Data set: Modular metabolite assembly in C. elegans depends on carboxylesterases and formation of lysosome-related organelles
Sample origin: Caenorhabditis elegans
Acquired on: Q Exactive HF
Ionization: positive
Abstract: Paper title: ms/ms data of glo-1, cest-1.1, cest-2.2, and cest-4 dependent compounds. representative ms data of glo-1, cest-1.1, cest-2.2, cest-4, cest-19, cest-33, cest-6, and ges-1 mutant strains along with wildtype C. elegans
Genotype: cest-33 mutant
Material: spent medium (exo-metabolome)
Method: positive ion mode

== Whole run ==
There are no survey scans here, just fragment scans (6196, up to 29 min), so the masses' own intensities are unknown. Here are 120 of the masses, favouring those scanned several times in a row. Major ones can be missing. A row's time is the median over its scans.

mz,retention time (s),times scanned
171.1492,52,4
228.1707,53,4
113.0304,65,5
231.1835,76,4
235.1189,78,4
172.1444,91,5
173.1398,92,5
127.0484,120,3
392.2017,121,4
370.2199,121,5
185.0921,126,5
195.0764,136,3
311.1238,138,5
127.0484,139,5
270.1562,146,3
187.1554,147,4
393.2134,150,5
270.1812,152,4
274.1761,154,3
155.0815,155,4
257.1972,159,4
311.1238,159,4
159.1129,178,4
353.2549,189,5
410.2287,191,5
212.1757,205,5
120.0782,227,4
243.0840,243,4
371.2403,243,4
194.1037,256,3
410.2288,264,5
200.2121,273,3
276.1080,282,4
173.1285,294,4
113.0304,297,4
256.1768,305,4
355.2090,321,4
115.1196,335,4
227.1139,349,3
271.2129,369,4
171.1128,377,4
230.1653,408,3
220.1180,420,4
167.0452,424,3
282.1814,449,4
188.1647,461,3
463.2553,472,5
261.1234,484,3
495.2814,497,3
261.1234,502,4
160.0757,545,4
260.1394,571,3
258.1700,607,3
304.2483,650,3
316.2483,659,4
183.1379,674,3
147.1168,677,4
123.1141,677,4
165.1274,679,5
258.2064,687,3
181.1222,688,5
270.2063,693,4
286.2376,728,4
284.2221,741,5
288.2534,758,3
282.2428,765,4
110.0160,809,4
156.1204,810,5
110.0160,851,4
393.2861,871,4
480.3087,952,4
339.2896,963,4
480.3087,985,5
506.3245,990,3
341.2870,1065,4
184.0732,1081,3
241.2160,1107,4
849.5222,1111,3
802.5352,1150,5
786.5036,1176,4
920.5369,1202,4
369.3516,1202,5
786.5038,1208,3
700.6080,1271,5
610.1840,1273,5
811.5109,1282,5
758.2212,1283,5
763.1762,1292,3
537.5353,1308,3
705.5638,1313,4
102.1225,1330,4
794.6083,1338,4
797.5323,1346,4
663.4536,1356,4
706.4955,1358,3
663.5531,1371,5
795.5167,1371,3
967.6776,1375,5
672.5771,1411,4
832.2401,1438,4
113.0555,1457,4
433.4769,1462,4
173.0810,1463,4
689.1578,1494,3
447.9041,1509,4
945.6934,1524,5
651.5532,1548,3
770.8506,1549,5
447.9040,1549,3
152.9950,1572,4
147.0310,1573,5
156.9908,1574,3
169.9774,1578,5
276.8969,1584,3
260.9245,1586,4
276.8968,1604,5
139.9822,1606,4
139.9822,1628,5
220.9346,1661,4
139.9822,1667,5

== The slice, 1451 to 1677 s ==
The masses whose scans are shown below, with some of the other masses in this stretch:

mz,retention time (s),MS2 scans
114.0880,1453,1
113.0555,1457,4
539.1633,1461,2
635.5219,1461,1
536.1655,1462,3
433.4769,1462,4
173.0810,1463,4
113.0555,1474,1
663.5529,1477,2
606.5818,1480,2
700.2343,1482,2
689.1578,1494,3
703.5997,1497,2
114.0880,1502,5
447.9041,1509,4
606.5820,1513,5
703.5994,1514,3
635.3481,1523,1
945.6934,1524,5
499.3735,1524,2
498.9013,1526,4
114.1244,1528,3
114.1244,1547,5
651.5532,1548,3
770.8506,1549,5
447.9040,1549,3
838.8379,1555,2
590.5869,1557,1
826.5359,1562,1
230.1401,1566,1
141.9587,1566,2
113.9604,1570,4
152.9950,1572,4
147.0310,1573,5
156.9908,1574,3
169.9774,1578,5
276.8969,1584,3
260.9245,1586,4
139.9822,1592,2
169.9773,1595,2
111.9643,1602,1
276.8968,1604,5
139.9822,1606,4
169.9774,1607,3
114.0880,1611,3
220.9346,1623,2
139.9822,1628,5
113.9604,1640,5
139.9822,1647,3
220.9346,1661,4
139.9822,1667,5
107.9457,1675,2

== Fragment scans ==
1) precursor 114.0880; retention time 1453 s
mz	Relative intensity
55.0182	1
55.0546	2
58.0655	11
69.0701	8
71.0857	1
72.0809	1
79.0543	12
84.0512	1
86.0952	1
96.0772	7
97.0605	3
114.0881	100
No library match. Formula: undetermined. Losses from the precursor: NH3 to 97.0605, H2O to 96.0772.

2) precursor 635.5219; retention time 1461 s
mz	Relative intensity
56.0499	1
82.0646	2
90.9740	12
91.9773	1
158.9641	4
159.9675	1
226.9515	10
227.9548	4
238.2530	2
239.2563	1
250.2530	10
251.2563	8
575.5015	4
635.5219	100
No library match. Formula: undetermined. Small ions: 82.0646 C5H8N+.

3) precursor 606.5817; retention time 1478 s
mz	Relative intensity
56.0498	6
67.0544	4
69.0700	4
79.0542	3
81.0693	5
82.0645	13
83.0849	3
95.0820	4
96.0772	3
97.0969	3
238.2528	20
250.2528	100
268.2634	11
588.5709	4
Lipid Cer 39:2;O2 (C39H75NO3, [M+H]+); chains and positions are not fixed. Estimated probability 0.97.
Peak formulas, by exact mass:
- 56.0498 C3H6N+
- 67.0544 C5H7+
- 81.0693 C6H9+
- 82.0645 C5H8N+
- 238.2528 C16H32N+
- 250.2528 C17H32N+
- 268.2634 C17H34NO+
- 588.5709 C39H74NO2+

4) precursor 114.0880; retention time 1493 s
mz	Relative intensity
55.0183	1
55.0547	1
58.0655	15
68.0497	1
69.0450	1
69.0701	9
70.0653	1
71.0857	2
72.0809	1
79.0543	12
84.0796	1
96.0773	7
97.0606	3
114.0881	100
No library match. Formula: undetermined. Losses from the precursor: NH3 to 97.0606, H2O to 96.0773.

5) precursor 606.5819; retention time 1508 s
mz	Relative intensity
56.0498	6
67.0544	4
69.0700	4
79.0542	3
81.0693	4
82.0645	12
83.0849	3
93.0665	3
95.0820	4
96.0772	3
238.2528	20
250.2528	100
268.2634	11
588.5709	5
Lipid Cer 39:2;O2 (C39H75NO3, [M+H]+); chains and positions are not fixed. Estimated probability 0.97.
Peak formulas, by exact mass:
- 56.0498 C3H6N+
- 82.0645 C5H8N+
- 238.2528 C16H32N+
- 250.2528 C17H32N+
- 268.2634 C17H34NO+
- 588.5709 C39H74NO2+

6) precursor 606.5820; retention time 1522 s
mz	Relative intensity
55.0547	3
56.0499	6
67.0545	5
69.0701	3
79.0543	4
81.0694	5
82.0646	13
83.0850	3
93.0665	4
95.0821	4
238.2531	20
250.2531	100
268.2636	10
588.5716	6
The ion is C39H76NO3+.

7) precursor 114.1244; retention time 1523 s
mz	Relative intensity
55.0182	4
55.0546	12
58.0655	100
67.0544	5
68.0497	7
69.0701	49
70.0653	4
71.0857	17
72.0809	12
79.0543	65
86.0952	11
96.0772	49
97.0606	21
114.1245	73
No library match. Formula: undetermined.

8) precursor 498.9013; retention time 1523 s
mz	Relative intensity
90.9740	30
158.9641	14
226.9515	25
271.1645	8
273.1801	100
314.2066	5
Reads as salt cluster ion. A better scan would help confirm this. Estimated probability 0.94.

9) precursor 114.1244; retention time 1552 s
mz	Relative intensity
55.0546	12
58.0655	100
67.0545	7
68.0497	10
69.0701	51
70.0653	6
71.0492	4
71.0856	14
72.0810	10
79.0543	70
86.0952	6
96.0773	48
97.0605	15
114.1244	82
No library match. Formula: undetermined.

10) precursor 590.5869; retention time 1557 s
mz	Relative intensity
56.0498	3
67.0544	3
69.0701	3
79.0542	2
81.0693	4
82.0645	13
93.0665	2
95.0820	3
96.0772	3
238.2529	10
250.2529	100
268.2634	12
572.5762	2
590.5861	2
C39H76NO2+; most likely C39H77NO3 as [M+H-H2O]+. No structure assigned. Estimated probability 0.93.
Peak formulas, by exact mass:
- 82.0645 C5H8N+
- 238.2529 C16H32N+
- 250.2529 C17H32N+
- 268.2634 C17H34NO+
- 590.5861 C39H76NO2+ precursor

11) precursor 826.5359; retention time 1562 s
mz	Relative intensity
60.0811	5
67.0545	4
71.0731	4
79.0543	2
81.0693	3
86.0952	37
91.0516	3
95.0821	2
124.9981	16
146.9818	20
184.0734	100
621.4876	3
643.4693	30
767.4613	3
Tentatively the lipid PC 40:10 (C48H76NO8P, [M+H]+). This ion alone may not settle the call. Estimated probability 0.76.
Peak formulas, by exact mass:
- 60.0811 C3H10N+
- 86.0952 C5H12N+
- 184.0734 C5H15NO4P+

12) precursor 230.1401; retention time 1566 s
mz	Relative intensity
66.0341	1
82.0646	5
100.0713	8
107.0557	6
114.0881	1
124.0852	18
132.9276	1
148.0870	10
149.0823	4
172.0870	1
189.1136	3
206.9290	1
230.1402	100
Tentative composition C12H16N5+. The call may need more than this one scan.

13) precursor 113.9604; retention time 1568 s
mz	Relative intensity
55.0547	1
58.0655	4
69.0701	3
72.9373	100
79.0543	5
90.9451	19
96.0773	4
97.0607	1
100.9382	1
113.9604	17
Reads as inorganic or metal-containing ion. Estimated probability 0.80.

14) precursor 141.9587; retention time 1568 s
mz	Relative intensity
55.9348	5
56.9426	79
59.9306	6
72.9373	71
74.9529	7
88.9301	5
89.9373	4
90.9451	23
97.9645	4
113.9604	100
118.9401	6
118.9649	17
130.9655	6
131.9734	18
Reads as inorganic or metal-containing ion. Estimated probability 0.80.

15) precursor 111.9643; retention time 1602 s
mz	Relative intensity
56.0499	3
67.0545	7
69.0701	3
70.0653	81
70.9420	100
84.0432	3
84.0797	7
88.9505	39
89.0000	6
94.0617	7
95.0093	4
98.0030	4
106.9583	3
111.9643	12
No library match. Formula: undetermined.

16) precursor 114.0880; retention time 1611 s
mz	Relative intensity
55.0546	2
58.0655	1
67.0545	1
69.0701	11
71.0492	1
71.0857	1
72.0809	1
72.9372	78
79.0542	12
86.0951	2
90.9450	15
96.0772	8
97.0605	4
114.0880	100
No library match. Formula: undetermined. Losses from the precursor: H2O to 96.0772.

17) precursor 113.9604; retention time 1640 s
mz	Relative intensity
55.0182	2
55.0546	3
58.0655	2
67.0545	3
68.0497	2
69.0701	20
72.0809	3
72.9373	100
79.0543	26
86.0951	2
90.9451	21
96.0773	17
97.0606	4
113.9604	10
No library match. Formula: undetermined.

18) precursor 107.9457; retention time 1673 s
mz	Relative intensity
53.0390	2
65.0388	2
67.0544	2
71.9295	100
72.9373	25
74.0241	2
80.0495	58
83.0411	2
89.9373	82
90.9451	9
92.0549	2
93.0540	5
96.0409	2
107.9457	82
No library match. Formula: undetermined.

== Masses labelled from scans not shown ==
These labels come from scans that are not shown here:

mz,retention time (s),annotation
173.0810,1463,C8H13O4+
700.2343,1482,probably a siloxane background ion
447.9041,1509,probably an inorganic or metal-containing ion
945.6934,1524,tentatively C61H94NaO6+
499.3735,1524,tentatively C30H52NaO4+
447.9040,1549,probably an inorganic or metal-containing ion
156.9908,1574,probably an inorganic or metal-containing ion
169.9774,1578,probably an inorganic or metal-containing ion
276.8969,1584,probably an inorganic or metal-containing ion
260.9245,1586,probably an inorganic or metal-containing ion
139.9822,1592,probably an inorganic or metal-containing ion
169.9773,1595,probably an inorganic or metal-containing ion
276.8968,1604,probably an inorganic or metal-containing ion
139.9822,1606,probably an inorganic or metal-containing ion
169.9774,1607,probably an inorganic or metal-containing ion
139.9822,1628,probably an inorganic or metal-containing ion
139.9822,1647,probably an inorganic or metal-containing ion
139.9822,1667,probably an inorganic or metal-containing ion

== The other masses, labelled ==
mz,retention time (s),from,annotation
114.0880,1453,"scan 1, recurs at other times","unknown (perhaps background, or a peak's tail)"
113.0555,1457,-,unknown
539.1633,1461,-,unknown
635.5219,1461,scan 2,unknown
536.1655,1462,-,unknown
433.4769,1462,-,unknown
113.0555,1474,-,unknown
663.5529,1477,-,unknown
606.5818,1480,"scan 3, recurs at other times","Cer 39:2;O2, C39H75NO3 [M+H]+ (perhaps background, or a peak's tail)"
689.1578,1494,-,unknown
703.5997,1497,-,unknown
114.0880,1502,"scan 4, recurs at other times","unknown (perhaps background, or a peak's tail)"
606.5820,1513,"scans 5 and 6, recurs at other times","Cer 39:2;O2, C39H75NO3 [M+H]+ (perhaps background, or a peak's tail)"
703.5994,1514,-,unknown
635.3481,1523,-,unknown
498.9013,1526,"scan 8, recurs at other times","probably a salt cluster ion (perhaps background, or a peak's tail)"
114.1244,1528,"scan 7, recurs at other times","unknown (perhaps background, or a peak's tail)"
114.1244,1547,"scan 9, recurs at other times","unknown (perhaps background, or a peak's tail)"
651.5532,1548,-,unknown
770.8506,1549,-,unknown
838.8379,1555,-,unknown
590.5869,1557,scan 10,probably C39H77NO3 [M+H-H2O]+
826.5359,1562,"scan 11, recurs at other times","tentatively PC 40:10, C48H76NO8P [M+H]+ (perhaps background, or a peak's tail)"
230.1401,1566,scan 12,tentatively C12H16N5+
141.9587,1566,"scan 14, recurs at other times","probably an inorganic or metal-containing ion (perhaps background, or a peak's tail)"
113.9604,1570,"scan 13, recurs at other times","probably an inorganic or metal-containing ion (perhaps background, or a peak's tail)"
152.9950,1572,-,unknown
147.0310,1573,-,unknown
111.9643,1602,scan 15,unknown
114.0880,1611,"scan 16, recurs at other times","unknown (perhaps background, or a peak's tail)"
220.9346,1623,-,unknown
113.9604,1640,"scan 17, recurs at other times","unknown (perhaps background, or a peak's tail)"
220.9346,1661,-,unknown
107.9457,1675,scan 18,unknown